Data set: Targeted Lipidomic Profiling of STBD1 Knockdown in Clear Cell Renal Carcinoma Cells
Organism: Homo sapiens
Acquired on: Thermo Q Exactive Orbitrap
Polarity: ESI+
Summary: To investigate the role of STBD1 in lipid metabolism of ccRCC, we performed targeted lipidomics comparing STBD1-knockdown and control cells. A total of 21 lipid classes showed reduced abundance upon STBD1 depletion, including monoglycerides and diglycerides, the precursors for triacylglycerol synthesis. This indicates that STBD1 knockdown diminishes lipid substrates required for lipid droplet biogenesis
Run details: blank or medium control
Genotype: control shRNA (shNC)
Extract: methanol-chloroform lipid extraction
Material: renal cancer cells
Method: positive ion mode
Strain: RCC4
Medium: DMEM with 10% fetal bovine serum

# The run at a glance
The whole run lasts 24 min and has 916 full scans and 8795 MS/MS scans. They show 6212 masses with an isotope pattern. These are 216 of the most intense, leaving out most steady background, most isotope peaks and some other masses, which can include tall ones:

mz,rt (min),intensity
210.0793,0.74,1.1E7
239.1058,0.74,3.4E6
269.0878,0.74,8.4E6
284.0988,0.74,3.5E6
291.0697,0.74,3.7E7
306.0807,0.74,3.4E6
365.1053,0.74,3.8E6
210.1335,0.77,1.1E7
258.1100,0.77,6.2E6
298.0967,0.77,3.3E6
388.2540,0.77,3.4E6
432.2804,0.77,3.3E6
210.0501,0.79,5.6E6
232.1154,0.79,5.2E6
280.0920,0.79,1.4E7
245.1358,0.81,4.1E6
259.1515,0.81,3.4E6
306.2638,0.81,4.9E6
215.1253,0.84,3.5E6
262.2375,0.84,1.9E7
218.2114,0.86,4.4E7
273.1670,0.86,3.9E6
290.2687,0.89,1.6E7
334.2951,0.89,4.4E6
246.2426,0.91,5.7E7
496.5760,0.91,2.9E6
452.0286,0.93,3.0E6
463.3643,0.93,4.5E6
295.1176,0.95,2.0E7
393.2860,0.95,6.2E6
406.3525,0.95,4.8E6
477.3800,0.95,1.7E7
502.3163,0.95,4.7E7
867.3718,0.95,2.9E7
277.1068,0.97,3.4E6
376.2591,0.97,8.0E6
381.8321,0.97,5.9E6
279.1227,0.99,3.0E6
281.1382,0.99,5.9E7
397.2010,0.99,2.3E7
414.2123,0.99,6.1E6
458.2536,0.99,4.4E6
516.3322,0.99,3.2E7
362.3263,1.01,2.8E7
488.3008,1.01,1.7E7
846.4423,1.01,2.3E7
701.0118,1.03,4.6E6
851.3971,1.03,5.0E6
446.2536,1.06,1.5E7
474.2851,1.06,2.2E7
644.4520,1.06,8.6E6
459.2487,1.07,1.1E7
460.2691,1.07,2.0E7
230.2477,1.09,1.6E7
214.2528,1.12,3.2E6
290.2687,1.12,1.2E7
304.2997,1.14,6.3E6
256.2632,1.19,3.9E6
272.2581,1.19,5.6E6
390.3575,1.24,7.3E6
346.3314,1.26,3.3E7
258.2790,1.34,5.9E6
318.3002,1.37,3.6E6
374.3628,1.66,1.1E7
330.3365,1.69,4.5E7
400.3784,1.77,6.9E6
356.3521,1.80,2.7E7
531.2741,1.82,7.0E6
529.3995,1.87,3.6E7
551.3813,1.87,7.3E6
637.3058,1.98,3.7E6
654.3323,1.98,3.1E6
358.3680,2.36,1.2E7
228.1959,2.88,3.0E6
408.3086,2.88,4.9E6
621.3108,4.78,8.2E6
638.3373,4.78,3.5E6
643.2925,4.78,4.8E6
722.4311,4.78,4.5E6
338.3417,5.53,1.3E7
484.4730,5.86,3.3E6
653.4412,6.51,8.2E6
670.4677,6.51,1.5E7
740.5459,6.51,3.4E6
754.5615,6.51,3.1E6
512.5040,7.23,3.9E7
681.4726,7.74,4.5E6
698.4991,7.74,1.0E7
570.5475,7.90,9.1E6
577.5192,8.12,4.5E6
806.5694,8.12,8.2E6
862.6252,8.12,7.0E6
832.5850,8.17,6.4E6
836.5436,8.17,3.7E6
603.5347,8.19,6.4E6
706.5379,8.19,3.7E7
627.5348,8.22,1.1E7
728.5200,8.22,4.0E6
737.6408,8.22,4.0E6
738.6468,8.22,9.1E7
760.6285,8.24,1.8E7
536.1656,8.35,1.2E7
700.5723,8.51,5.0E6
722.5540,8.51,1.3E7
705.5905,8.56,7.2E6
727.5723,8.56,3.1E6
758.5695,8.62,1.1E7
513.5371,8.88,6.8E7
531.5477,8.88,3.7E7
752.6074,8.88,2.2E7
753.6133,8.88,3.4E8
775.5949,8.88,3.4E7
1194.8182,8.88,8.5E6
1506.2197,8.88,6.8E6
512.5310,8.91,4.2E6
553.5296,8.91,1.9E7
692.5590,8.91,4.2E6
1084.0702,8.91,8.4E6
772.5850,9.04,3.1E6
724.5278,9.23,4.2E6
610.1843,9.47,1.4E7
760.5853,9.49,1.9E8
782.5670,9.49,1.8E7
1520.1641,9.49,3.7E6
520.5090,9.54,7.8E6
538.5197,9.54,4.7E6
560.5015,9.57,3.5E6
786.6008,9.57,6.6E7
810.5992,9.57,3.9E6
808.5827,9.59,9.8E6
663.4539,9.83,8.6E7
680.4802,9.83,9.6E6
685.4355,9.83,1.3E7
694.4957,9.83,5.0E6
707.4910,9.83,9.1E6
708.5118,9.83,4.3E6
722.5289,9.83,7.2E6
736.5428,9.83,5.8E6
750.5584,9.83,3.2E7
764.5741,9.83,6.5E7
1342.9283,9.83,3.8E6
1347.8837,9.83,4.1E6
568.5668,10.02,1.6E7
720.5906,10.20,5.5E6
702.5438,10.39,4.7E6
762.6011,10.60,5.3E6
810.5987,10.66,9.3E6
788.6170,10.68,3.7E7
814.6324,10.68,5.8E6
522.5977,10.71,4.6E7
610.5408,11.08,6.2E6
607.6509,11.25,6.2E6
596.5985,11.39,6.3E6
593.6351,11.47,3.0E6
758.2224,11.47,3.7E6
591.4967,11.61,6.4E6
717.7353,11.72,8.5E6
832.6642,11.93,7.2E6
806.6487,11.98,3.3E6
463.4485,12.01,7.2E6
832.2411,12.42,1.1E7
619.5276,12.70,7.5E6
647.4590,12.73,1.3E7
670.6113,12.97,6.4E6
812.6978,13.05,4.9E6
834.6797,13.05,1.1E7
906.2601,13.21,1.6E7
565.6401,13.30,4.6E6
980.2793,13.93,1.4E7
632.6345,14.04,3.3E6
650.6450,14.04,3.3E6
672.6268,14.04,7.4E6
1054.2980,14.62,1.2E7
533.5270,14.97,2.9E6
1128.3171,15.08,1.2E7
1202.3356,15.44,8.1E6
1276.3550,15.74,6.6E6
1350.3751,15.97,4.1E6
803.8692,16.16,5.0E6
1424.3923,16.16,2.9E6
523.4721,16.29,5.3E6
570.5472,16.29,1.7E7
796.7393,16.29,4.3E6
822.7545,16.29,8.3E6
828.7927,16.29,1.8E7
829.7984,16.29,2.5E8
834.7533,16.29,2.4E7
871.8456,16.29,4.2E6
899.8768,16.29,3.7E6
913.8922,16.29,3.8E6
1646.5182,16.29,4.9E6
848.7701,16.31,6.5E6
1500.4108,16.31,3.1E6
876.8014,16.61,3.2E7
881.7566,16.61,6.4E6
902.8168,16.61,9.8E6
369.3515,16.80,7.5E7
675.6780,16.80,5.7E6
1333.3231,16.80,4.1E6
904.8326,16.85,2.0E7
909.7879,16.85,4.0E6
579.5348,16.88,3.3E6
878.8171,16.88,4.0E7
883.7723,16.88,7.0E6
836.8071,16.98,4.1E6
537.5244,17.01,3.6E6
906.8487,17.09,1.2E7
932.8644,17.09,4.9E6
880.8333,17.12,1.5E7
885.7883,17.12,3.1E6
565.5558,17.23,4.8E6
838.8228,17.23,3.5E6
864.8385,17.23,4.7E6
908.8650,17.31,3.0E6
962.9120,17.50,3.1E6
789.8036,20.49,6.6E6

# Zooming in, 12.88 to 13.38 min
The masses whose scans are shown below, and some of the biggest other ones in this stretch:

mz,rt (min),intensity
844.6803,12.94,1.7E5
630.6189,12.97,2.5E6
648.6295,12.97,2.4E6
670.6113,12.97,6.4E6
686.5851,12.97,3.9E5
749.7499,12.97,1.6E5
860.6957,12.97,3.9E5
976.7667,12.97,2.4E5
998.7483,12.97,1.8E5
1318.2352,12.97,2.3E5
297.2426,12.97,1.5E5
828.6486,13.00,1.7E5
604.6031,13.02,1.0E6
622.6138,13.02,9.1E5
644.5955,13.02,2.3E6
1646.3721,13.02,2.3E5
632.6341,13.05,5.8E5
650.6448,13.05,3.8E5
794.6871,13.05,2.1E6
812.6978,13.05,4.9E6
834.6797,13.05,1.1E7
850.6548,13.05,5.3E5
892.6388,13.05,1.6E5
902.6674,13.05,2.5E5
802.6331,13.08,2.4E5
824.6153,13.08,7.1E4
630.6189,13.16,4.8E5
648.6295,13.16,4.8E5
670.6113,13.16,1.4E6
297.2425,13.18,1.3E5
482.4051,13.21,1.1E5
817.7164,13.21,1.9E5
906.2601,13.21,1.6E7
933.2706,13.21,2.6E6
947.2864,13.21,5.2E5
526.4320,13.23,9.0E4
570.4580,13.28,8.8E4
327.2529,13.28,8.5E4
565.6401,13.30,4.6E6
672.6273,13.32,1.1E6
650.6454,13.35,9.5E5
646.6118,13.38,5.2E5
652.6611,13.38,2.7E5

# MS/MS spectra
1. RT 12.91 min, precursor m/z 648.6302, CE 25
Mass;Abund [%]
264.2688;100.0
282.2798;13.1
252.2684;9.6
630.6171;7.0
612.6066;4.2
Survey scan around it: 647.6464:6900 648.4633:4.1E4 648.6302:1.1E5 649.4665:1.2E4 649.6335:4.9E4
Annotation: The fragments point to ceramide: Cer 18:1;O2/24:1, C42H81NO3, [M+H]+. Double-bond positions are not determined.
Assigned peaks: 282.2798 C18H36NO+

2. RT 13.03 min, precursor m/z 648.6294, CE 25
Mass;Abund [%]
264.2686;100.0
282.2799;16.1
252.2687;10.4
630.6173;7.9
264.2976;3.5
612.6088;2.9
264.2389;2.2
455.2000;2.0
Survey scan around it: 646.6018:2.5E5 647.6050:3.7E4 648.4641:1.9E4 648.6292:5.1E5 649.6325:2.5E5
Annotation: The fragments point to ceramide: Cer 18:1;O2/24:1, C42H81NO3, [M+H]+.
Assigned peaks: 282.2799 C18H36NO+

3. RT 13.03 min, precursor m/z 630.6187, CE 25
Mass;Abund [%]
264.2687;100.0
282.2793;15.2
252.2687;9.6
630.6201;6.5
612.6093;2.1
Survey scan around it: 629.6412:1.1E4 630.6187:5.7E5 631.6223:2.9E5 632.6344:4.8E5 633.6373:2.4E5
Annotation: Comes out with scan 1, and together they fit one molecule, C42H81NO3, as [M+H]+ there and [M+H-H2O]+ here. Fragments are those of a ceramide. Mass fits Cer 18:1;O2/24:1, C42H81NO3, as [M+H-H2O]+. Double-bond positions are not determined.

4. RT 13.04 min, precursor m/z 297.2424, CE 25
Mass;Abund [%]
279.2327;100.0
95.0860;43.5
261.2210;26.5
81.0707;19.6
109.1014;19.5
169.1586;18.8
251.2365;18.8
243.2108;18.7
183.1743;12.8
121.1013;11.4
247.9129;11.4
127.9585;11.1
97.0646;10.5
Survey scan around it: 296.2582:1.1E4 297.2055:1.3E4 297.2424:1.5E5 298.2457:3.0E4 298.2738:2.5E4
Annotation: Ion formula C18H33O3+; adduct and structure open.
Assigned peaks: 279.2327 C18H31O2+; 183.1743 C12H23O+; 169.1586 C11H21O+; 121.1013 C9H13+; 109.1014 C8H13+; 97.0646 C6H9O+; 95.0860 C7H11+; 81.0707 C6H9+

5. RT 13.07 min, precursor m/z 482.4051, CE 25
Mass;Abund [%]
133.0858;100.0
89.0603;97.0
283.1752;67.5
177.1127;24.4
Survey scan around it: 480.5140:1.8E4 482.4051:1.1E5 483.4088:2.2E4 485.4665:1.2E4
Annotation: Ion C25H56NO7+, likely [M+NH4]+ of C25H52O7; structure open. Class: Organooxygen compounds.
Ranked candidates for C25H52O7 [M+NH4]+: CCCCCCCCCCCCCOCCOCCOCCOCCOCCOCCO (28%); CCCCCCCCCCCC(C)OCCOCCOCCOCCOCCOCCO (in silico) (6%); something else (66%)

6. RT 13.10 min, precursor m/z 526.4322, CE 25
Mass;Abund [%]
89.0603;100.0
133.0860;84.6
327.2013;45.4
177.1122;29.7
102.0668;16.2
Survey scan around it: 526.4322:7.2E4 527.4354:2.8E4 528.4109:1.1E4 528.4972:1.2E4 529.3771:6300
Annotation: Ion C27H60NO8+, likely [M+NH4]+ of C27H56O8; structure open. Class: Organooxygen compounds.
Ranked candidates for C27H56O8 [M+NH4]+: CCCCCCCCCCCCCOCCOCCOCCOCCOCCOCCOCCO (19%); CCCCCCCCCCCC(C)OCCOCCOCCOCCOCCOCCOCCO (in silico) (10%); something else (71%)

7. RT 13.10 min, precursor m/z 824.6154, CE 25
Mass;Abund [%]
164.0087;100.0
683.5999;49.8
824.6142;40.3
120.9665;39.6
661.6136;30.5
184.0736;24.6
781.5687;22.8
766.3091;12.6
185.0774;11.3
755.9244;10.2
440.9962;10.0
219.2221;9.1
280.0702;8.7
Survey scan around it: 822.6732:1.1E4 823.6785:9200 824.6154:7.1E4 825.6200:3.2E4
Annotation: Ion formula C45H88NNaO8P+; adduct and structure open. Class: Glycerophospholipids.
Assigned peaks: 824.6142 C45H88NNaO8P+ (precursor); 683.5999 C43H80NaO4+; 661.6136 C41H82NaO4+; 164.0087 C2H8NNaO4P+

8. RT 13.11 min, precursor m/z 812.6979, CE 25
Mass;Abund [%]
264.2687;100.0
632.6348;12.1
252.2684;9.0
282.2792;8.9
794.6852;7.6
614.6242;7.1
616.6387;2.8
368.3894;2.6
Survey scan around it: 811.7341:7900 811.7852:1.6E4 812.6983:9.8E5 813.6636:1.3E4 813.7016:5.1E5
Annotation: Level 3: HexCer 18:1;O2/24:0 | C48H93NO8 | [M+H]+.

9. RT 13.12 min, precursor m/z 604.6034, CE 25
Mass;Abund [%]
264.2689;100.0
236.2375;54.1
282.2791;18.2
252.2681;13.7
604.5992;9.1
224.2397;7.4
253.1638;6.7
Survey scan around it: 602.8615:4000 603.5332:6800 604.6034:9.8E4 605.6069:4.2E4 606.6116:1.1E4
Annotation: Fragments are those of a ceramide. Mass fits Cer 40:1;O2, C40H79NO3, as [M+H-H2O]+. Sum composition; the individual chains are not resolved.
Assigned peaks: 604.5992 C40H78NO2+ (precursor); 236.2375 C16H30N+

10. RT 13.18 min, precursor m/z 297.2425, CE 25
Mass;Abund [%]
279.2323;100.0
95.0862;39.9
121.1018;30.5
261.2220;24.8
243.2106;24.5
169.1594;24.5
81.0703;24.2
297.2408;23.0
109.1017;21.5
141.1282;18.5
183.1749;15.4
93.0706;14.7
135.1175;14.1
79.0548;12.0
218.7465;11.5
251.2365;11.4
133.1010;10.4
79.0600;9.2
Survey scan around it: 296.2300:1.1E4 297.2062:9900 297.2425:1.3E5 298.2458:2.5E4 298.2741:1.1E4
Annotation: Ion formula C18H33O3+; adduct and structure open.
Assigned peaks: 297.2408 C18H33O3+ (precursor); 279.2323 C18H31O2+; 261.2220 C18H29O+; 183.1749 C12H23O+; 169.1594 C11H21O+; 141.1282 C9H17O+; 135.1175 C10H15+; 133.1010 C10H13+; 121.1018 C9H13+; 109.1017 C8H13+; 95.0862 C7H11+; 93.0706 C7H9+; 81.0703 C6H9+; 79.0548 C6H7+

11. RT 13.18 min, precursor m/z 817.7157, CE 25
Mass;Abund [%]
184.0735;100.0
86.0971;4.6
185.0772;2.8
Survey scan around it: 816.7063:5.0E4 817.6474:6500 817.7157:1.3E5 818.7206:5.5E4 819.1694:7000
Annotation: SM 42:0;O2, C47H97N2O6P, [M+H]+; sphingomyelin by its class-specific fragments.
Assigned peaks: 184.0735 C5H15NO4P+; 86.0971 C5H12N+

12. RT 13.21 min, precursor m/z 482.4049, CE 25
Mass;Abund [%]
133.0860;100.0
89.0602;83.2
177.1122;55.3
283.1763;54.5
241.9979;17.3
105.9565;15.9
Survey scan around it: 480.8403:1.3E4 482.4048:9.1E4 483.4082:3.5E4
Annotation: Ion C25H56NO7+, likely [M+NH4]+ of C25H52O7; structure open. Class: Organooxygen compounds.
Ranked candidates for C25H52O7 [M+NH4]+: CCCCCCCCCCCCCOCCOCCOCCOCCOCCOCCO (28%); CCCCCCCCCCCC(C)OCCOCCOCCOCCOCCOCCO (in silico) (6%); something else (66%)
Assigned peaks: 283.1763 C12H27O7+

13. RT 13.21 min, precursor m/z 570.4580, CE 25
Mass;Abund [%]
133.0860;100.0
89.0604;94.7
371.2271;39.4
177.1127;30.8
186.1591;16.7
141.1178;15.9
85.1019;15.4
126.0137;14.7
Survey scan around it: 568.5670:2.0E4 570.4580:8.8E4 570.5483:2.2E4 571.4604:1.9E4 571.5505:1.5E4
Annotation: Ion C29H64NO9+, likely [M+NH4]+ of C29H60O9; structure open. Class: Organooxygen compounds.
Ranked candidates for C29H60O9 [M+NH4]+: CCCCCCCCCCCC(C)OCCOCCOCCOCCOCCOCCOCCOCCO (26%); CCCCCCCCCCCCCOCCOCCOCCOCCOCCOCCOCCOCCO (14%); CCCCCCCCCCC(CC)OCCOCCOCCOCCOCCOCCOCCOCCO (in silico) (4%); CCCCCCC(CCCCCC)OCCOCCOCCOCCOCCOCCOCCOCCO (in silico) (3%); something else (53%)
Assigned peaks: 177.1127 C8H17O4+; 133.0860 C6H13O3+; 89.0604 C4H9O2+; 85.1019 C6H13+

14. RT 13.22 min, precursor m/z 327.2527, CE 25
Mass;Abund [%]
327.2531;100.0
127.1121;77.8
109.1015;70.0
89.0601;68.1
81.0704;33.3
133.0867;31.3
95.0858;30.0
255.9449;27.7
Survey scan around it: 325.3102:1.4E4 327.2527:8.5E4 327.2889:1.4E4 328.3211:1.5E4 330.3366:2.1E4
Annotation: Ion formula C19H35O4+; adduct and structure open.
Assigned peaks: 327.2531 C19H35O4+ (precursor); 127.1121 C8H15O+; 109.1015 C8H13+; 95.0858 C7H11+; 81.0704 C6H9+

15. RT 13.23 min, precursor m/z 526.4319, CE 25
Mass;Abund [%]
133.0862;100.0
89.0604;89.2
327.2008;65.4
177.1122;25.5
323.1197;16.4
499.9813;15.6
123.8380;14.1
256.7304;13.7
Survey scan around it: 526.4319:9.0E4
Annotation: Ion C27H60NO8+, likely [M+NH4]+ of C27H56O8; structure open. Class: Organooxygen compounds.
Ranked candidates for C27H56O8 [M+NH4]+: CCCCCCCCCCCCCOCCOCCOCCOCCOCCOCCOCCO (19%); CCCCCCCCCCCC(C)OCCOCCOCCOCCOCCOCCOCCO (in silico) (10%); something else (71%)

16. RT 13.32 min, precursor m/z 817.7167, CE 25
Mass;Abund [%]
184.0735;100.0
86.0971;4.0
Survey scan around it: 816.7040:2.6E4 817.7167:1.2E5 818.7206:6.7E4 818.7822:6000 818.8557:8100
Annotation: Level 3: SM 42:0;O2 | C47H97N2O6P | [M+H]+.
Assigned peaks: 184.0735 C5H15NO4P+; 86.0971 C5H12N+

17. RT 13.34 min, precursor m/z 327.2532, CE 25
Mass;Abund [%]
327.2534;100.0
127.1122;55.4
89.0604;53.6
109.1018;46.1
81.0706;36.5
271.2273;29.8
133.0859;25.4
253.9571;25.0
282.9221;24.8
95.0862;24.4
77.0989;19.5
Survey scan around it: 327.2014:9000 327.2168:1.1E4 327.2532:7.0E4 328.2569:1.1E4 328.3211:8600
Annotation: Ion formula C19H35O4+; adduct and structure open.
Assigned peaks: 327.2534 C19H35O4+ (precursor); 271.2273 C16H31O3+; 127.1122 C8H15O+; 109.1018 C8H13+; 95.0862 C7H11+; 81.0706 C6H9+

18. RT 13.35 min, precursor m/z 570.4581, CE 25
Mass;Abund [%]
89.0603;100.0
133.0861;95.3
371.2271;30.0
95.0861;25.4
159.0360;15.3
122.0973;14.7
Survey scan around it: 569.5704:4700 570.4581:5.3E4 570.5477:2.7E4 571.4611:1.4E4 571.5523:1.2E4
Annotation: Ion C29H64NO9+, likely [M+NH4]+ of C29H60O9; structure open. Class: Organooxygen compounds.
Ranked candidates for C29H60O9 [M+NH4]+: CCCCCCCCCCCC(C)OCCOCCOCCOCCOCCOCCOCCOCCO (26%); CCCCCCCCCCCCCOCCOCCOCCOCCOCCOCCOCCOCCO (14%); CCCCCCCCCCC(CC)OCCOCCOCCOCCOCCOCCOCCOCCO (in silico) (4%); CCCCCCC(CCCCCC)OCCOCCOCCOCCOCCOCCOCCOCCO (in silico) (3%); something else (53%)
Assigned peaks: 133.0861 C6H13O3+; 95.0861 C7H11+; 89.0603 C4H9O2+

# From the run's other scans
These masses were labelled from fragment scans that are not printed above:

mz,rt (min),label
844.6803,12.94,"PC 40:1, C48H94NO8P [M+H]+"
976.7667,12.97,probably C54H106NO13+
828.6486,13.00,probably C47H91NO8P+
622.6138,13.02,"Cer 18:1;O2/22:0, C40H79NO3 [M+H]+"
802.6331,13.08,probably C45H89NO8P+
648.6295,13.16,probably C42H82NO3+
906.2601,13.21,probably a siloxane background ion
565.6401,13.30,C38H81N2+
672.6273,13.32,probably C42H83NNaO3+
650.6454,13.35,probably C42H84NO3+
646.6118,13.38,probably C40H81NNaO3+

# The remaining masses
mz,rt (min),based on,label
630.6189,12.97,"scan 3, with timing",probably [M+H-H2O]+ of the molecule that gives 648.6295 (Cer 18:1;O2/24:1)
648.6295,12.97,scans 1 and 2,"Cer 18:1;O2/24:1, C42H81NO3 [M+H]+"
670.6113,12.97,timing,probably [M+Na]+ of the molecule that gives 648.6295 (Cer 18:1;O2/24:1)
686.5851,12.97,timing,probably [M+K]+ of the molecule that gives 648.6295 (Cer 18:1;O2/24:1)
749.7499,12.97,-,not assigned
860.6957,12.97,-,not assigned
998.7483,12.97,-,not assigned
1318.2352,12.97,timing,probably [2M+Na]+ of the molecule that gives 648.6295 (Cer 18:1;O2/24:1)
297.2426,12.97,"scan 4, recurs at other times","C18H33O3+ (perhaps background, or a peak's tail)"
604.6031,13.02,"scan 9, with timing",probably [M+H-H2O]+ of the molecule that gives 622.6138 (Cer 18:1;O2/22:0)
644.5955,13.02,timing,probably [M+Na]+ of the molecule that gives 622.6138 (Cer 18:1;O2/22:0)
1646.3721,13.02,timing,probably [2M+Na]+ of the molecule that gives 812.6978 (HexCer 18:1;O2/24:0)
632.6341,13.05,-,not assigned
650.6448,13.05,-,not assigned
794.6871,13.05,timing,probably [M+H-H2O]+ of the molecule that gives 812.6978 (HexCer 18:1;O2/24:0)
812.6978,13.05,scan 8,"HexCer 18:1;O2/24:0, C48H93NO8 [M+H]+"
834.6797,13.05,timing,probably [M+Na]+ of the molecule that gives 812.6978 (HexCer 18:1;O2/24:0)
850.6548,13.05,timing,probably [M+K]+ of the molecule that gives 812.6978 (HexCer 18:1;O2/24:0)
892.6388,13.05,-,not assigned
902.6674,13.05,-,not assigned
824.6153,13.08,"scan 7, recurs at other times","C45H88NNaO8P+ (perhaps background, or a peak's tail)"
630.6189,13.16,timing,probably [M+H-H2O]+ of the molecule that gives 648.6295 (C42H81NO3)
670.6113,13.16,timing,probably [M+Na]+ of the molecule that gives 648.6295 (C42H81NO3)
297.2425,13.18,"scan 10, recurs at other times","C18H33O3+ (perhaps background, or a peak's tail)"
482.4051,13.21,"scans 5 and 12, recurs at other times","probably C25H52O7 [M+NH4]+ (perhaps background, or a peak's tail)"
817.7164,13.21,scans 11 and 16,"SM 42:0;O2, C47H97N2O6P [M+H]+"
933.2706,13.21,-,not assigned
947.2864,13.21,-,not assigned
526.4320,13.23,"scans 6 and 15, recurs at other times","probably C27H56O8 [M+NH4]+ (perhaps background, or a peak's tail)"
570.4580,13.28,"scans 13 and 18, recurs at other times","probably C29H60O9 [M+NH4]+ (perhaps background, or a peak's tail)"
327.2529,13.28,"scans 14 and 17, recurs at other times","C19H35O4+ (perhaps background, or a peak's tail)"
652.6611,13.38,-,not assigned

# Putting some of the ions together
- At 12.97 min, 5 masses probably come from one molecule, Cer 18:1;O2/24:1 (C42H81NO3): 648.6295 [M+H]+, 670.6113 [M+Na]+, 686.5851 [M+K]+, 630.6189 [M+H-H2O]+ and 1318.2352 [2M+Na]+.
- At 13.02 min, 3 masses probably come from one molecule, Cer 18:1;O2/22:0 (C40H79NO3): 622.6138 [M+H]+, 644.5955 [M+Na]+ and 604.6031 [M+H-H2O]+.
- At 13.05 min, 5 masses probably come from one molecule, HexCer 18:1;O2/24:0 (C48H93NO8): 812.6978 [M+H]+, 834.6797 [M+Na]+, 850.6548 [M+K]+, 794.6871 [M+H-H2O]+ and 1646.3721 [2M+Na]+.
- At 13.16 min, 3 masses probably come from one molecule, C42H81NO3: 648.6295 [M+H]+, 670.6113 [M+Na]+ and 630.6189 [M+H-H2O]+.